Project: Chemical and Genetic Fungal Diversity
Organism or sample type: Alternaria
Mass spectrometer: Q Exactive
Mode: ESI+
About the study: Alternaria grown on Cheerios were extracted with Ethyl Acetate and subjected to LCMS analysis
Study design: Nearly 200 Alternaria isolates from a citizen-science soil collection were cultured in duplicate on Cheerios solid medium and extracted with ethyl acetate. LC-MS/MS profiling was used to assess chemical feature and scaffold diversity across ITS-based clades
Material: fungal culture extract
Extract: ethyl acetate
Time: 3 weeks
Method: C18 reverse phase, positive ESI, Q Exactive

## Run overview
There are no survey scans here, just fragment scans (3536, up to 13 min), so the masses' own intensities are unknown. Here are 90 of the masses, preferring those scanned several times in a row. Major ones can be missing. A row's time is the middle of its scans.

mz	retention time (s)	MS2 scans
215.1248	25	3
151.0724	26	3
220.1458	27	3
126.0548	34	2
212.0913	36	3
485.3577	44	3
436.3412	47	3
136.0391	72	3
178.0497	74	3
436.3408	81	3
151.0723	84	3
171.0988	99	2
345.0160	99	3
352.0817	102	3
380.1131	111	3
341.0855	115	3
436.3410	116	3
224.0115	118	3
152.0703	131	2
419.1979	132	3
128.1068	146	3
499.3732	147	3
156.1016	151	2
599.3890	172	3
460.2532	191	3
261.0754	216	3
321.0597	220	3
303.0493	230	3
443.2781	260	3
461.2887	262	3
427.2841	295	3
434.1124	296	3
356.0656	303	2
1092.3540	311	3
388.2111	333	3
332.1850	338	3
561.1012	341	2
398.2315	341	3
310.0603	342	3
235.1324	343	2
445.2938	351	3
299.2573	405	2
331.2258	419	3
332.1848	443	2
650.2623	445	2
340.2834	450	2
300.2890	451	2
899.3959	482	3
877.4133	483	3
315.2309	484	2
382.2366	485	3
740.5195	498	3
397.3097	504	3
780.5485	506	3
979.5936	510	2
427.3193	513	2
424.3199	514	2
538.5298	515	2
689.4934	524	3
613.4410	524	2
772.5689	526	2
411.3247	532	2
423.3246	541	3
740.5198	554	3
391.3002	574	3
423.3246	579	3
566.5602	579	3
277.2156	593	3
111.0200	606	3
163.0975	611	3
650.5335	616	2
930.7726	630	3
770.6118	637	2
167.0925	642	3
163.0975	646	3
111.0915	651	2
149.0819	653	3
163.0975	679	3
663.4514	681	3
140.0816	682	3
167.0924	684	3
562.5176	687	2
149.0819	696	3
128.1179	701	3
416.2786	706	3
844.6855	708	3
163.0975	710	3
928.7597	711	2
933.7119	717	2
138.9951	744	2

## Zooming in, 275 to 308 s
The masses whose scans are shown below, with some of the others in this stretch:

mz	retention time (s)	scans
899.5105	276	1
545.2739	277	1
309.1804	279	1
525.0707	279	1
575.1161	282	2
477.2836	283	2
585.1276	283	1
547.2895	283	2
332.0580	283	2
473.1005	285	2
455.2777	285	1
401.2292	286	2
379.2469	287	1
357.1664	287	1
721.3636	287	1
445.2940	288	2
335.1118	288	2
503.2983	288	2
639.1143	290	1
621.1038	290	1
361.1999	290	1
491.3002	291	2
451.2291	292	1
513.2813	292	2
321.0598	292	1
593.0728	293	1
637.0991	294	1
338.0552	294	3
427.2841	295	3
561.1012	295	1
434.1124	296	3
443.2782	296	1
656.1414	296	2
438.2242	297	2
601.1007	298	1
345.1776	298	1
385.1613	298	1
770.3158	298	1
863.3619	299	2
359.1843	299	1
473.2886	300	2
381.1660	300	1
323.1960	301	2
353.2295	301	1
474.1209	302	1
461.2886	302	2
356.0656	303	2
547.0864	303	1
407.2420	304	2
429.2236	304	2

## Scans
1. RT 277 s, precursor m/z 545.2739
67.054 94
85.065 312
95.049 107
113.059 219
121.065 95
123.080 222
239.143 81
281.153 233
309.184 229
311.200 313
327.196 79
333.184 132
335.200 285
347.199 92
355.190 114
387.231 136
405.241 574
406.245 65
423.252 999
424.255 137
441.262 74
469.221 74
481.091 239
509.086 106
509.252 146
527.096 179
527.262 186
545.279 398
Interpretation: Composition C30H41O9+; not identified further.
Peak assignments:
- 545.279: C30H41O9+ precursor
- 527.262: C30H39O8+ (H2O lost)
- 509.252: C30H37O7+ (2 H2O lost)
- 469.221: C27H33O7+ (C3H8O2 lost)
- 441.262: C27H37O5+
- 423.252: C27H35O4+
- 405.241: C27H33O3+
- 387.231: C27H31O2+
- 355.190: C22H27O4+
- 347.199: C24H27O2+
- 335.200: C23H27O2+
- 333.184: C23H25O2+
- 327.196: C21H27O3+
- 311.200: C21H27O2+
- 309.184: C21H25O2+
- 281.153: C19H21O2+
- 239.143: C17H19O+
- 123.080: C8H11O+
- 121.065: C8H9O+
- 113.059: C6H9O2+
- 95.049: C6H7O+
- 85.065: C5H9O+
- 67.054: C5H7+

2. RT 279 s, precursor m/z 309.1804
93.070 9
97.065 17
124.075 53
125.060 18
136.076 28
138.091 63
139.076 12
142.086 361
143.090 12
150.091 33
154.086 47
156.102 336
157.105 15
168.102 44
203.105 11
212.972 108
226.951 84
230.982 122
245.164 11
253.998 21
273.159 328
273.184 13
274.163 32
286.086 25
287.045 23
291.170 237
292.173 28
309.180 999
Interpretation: Best ion formula, uncertain: C16H25N2O4+.
Peak assignments:
- 309.180: C16H25N2O4+ precursor
- 291.170: C16H23N2O3+ (H2O lost)
- 273.159: C16H21N2O2+ (2 H2O lost)
- 168.102: C9H14NO2+
- 156.102: C8H14NO2+
- 154.086: C8H12NO2+
- 150.091: C9H12NO+
- 142.086: C7H12NO2+
- 138.091: C8H12NO+
- 136.076: C8H10NO+
- 125.060: C7H9O2+
- 124.075: C7H10NO+
- 97.065: C6H9O+

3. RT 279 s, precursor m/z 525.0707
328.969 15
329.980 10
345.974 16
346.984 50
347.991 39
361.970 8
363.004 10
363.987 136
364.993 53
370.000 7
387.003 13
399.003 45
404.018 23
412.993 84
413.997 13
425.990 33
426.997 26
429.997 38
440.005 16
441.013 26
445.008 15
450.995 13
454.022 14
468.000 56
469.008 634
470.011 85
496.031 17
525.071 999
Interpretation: Formula only (level 4): ion C18H12F3N8O8+; adduct uncertain.

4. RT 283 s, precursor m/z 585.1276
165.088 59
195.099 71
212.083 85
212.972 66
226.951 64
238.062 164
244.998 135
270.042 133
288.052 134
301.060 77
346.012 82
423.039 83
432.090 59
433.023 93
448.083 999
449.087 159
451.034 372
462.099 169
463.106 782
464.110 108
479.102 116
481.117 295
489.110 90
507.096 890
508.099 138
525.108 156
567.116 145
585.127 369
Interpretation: Formula only (level 4): ion C24H19F2N8O8+; adduct uncertain.
Peak assignments:
- 585.127: C24H19F2N8O8+ precursor
- 567.116: C24H17F2N8O7+ (H2O lost)
- 525.108: C22H15F2N8O6+ (C2H4O2 lost)
- 507.096: C22H13F2N8O5+ (C2H6O3 lost)
- 479.102: C21H13F2N8O4+
- 165.088: C6H9N6+

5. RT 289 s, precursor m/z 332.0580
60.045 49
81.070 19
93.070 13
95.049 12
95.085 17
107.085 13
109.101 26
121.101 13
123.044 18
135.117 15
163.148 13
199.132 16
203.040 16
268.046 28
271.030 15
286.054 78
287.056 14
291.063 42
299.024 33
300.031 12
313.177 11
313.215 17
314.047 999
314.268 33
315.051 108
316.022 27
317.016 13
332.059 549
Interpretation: Best ion formula, uncertain: C16H14NO5S+.
Candidates for C16H13NO5S [M+H]+, with the chance of each:
- Altenusinoide B, COc1cc(O)c(C(=O)O)c(-c2cc(O)c3ncsc3c2C)c1 16%
- Altenusinoide A, COc1cc(O)c(C(=O)O)c(-c2c(C)cc(O)c3ncsc23)c1 10%
- something else 74%
Peak assignments:
- 332.059: C16H14NO5S+ precursor
- 314.047: C16H12NO4S+ (H2O lost)
- 60.045: C2H6NO+

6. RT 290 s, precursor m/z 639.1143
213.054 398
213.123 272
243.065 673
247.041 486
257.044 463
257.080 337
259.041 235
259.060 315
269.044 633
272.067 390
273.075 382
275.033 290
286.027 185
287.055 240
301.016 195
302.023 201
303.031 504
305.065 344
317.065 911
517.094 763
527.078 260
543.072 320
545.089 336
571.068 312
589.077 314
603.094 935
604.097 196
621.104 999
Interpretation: Precursor loses H2O to 621.104, 2 H2O to 603.094. Formula: undetermined. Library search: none.

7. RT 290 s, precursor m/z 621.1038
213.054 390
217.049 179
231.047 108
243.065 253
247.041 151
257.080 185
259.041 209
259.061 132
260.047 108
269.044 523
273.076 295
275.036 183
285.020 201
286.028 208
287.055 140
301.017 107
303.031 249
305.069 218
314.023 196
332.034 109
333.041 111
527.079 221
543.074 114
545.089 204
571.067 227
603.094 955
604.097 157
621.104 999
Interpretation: Precursor loses H2O to 603.094. Formula candidates: C22H25N2O19+, score 0.56; C23H29N2O14S2+, score 0.11. The first would be C22H24N2O19 as [M+H]+. Assuming C22H25N2O19+: assigned ions: 603.094 C22H23N2O18+, 571.067 C21H19N2O17+, 545.089 C20H21N2O16+, 543.074 C20H19N2O16+, 527.079 C20H19N2O15+, 287.055 C15H11O6+, 285.020 C6H9N2O11+, 275.036 C5H11N2O11+, 273.076 C15H13O5+, 269.044 C15H9O5+, 257.080 C15H13O4+, 243.065 C14H11O4+, 217.049 C12H9O4+, 213.054 C13H9O3+. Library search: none.

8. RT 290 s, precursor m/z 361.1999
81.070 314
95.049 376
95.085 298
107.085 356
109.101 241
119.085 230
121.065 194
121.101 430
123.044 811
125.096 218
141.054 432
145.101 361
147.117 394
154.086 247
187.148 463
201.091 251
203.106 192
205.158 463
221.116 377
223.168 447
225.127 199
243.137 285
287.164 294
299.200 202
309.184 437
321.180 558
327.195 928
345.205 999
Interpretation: Composition C21H29O5+; not identified further.
Peak assignments:
- 299.200: C20H27O2+ (CH2O3 lost)
- 287.164: C18H23O3+ (C3H6O2 lost)
- 243.137: C16H19O2+
- 225.127: C16H17O+
- 223.168: C14H23O2+
- 221.116: C13H17O3+
- 205.158: C14H21O+
- 203.106: C13H15O2+
- 201.091: C13H13O2+
- 187.148: C14H19+
- 147.117: C11H15+
- 145.101: C11H13+
- 141.054: C7H9O3+
- 125.096: C8H13O+
- 123.044: C7H7O2+
- 121.101: C9H13+
- 121.065: C8H9O+
- 119.085: C9H11+
- 109.101: C8H13+
- 107.085: C8H11+
- 95.085: C7H11+
- 95.049: C6H7O+
- 81.070: C6H9+

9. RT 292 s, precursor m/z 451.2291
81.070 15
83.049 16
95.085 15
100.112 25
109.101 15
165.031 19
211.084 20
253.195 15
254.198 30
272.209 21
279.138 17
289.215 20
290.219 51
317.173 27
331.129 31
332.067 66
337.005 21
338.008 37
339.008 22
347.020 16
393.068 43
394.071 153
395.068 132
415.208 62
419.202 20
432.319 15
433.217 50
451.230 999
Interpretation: Best ion formula, uncertain: C22H36NaO8+. This scan alone may not settle the call.

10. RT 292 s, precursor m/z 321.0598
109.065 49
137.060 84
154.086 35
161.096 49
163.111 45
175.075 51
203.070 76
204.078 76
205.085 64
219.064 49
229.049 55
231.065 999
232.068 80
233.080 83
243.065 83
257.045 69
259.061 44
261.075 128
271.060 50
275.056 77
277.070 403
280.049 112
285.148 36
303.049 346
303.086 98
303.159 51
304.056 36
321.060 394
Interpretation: [M+H]+ of C15H12O8; a weak lead is alternarian acid, COc1cc(O)c(C(=O)O)c(-c2c(C)cc(C(=O)O)oc2=O)c1 or something close to it.
Candidates for C15H12O8 [M+H]+, with the chance of each:
- alternarian acid, COc1cc(O)c(C(=O)O)c(-c2c(C)cc(C(=O)O)oc2=O)c1 9%
- Alternatain B, COc1cc(O)c(C(=O)O)c(-c2cc(=O)oc(C(=O)O)c2C)c1 5%
- something else 86%
Peak assignments:
- 321.060: C15H13O8+ precursor
- 303.049: C15H11O7+ (H2O lost)
- 277.070: C14H13O6+ (CO2 lost)
- 257.045: C14H9O5+ (CH2O2 + H2O lost)
- 243.065: C14H11O4+ (CH2O4 lost)
- 233.080: C13H13O4+ (C2O4 lost)
- 231.065: C13H11O4+ (C2H2O4 lost)
- 229.049: C13H9O4+ (C2H4O4 lost)
- 219.064: C12H11O4+
- 205.085: C12H13O3+
- 203.070: C12H11O3+
- 175.075: C11H11O2+
- 137.060: C8H9O2+
- 109.065: C7H9O+

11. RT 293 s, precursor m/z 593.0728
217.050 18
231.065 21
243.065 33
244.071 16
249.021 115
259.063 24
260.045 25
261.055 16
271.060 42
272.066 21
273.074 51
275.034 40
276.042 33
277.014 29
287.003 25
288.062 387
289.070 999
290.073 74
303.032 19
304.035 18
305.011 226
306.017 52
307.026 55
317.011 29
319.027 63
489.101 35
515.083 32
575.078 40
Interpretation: Formula candidates: C21H25N2O14S2+, score 0.25. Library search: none.

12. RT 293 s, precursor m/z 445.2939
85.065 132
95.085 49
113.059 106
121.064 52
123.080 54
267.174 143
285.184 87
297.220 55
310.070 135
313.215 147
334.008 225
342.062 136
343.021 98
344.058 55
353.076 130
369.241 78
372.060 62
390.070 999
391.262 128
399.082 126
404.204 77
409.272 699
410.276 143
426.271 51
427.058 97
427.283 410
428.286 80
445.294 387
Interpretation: Ion C27H41O5+, likely [M+H]+ of C27H40O5; structure open.

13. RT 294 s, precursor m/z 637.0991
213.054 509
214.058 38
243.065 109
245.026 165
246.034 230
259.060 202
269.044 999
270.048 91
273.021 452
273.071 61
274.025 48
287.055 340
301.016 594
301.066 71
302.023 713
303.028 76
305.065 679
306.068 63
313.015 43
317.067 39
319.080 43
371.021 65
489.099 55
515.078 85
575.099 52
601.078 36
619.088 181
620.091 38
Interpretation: Precursor loses H2O to 619.088. Formula candidates: C23H29N2O15S2+, score 0.18. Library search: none.

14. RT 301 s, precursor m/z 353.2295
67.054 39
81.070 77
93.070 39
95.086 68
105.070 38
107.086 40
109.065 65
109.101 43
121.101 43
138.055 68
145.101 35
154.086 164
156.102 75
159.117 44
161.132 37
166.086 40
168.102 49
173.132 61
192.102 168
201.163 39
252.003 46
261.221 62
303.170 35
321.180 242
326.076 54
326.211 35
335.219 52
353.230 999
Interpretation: Ion C18H34NaO5+, likely [M+Na]+ of C18H34O5; structure open.

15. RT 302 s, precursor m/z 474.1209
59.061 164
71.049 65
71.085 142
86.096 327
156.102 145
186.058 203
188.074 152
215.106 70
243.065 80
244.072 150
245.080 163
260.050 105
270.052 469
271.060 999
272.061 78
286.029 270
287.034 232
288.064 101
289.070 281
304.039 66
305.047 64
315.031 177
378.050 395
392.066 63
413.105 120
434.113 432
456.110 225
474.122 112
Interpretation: Precursor loses H2O to 456.110. Small ions: 156.102 C8H14NO2+, 86.096 C5H12N+, 71.085 C5H11+, 71.049 C4H7O+, 59.061 C2H7N2+. Formula: undetermined. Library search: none.

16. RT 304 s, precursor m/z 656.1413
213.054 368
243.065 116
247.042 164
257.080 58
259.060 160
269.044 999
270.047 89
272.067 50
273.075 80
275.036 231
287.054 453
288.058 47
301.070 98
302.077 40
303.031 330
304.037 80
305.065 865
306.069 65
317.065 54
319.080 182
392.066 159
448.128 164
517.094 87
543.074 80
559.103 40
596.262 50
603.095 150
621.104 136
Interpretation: Ion C31H30NO13S+, likely [M+NH4]+ of C31H26O13S; structure open.
Peak assignments:
- 621.104: C31H25O12S+ (H2O + NH3 lost)
- 603.095: C31H23O11S+ (2 H2O + NH3 lost)
- 559.103: C30H23O9S+
- 543.074: C29H19O9S+
- 517.094: C28H21O8S+
- 319.080: C16H15O7+
- 317.065: C16H13O7+
- 305.065: C15H13O7+
- 303.031: C15H11O5S+
- 301.070: C16H13O6+
- 287.054: C15H11O6+
- 275.036: C14H11O4S+
- 273.075: C15H13O5+
- 269.044: C15H9O5+
- 259.060: C14H11O5+
- 257.080: C15H13O4+
- 247.042: C13H11O3S+
- 243.065: C14H11O4+
- 213.054: C13H9O3+

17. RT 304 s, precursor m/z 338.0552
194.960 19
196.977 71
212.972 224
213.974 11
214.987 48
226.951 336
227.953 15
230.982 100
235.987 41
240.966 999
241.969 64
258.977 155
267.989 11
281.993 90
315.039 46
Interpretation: Likely inorganic or metal-containing ion.

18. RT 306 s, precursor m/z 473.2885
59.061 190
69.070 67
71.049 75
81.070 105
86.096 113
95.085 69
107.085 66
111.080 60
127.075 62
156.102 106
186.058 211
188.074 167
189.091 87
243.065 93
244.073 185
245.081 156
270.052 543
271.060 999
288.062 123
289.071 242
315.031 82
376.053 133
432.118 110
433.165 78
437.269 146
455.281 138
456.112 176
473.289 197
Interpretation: Small ions: 156.102 C8H14NO2+, 127.075 C7H11O2+, 111.080 C7H11O+, 107.085 C8H11+, 95.085 C7H11+, 86.096 C5H12N+, 81.070 C6H9+, 71.049 C4H7O+, 69.070 C5H9+, 59.061 C2H7N2+. Formula: undetermined. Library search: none.

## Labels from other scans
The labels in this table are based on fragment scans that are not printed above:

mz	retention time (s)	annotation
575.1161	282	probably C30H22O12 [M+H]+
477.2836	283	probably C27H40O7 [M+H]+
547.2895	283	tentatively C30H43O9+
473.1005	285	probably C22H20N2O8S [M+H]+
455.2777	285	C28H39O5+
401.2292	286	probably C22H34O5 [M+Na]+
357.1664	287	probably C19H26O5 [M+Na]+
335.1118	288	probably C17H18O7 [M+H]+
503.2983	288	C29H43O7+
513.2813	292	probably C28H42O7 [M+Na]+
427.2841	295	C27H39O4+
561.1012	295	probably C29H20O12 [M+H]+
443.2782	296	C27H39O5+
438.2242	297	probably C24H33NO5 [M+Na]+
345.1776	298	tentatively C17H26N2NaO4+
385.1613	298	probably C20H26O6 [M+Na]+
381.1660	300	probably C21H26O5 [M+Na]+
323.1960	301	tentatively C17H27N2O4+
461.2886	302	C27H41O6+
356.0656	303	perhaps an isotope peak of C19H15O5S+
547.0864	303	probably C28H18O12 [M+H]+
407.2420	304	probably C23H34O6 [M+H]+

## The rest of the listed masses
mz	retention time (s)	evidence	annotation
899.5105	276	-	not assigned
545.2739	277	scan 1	C30H41O9+
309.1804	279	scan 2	tentatively C16H25N2O4+
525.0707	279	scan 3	C18H12F3N8O8+
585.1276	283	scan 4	C24H19F2N8O8+
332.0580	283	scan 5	tentatively C16H14NO5S+
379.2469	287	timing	probably [M+H]+ of the molecule that gives 401.2292 (C22H34O5)
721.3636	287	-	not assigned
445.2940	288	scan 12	probably C27H40O5 [M+H]+
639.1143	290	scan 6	not assigned
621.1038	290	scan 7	not assigned
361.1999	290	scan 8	C21H29O5+
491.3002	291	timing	probably [M+H]+ of the molecule that gives 513.2813 (C28H42O7)
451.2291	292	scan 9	tentatively C22H36NaO8+
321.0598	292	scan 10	tentatively alternarian acid or an isomer, C15H12O8 [M+H]+
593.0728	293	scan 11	not assigned
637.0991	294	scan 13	not assigned
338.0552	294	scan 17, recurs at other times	probably an inorganic or metal-containing ion (perhaps background, or a peak's tail)
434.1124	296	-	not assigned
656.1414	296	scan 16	probably C31H26O13S [M+NH4]+
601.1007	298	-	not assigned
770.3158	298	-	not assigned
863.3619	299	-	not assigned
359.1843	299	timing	probably [M+H]+ of the molecule that gives 381.1660 (C21H26O5)
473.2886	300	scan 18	not assigned
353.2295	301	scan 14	probably C18H34O5 [M+Na]+
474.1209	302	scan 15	not assigned
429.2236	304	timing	probably [M+Na]+ of the molecule that gives 407.2420 (C23H34O6)

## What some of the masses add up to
- At 286 s, 2 masses probably come from one molecule, C22H34O5: 401.2292 [M+Na]+ and 379.2469 [M+H]+.
- At 292 s, 2 masses probably come from one molecule, C28H42O7: 513.2813 [M+Na]+ and 491.3002 [M+H]+.
- At 300 s, 2 masses probably come from one molecule, C21H26O5: 381.1660 [M+Na]+ and 359.1843 [M+H]+.
- At 304 s, 2 masses probably come from one molecule, C23H34O6: 407.2420 [M+H]+ and 429.2236 [M+Na]+.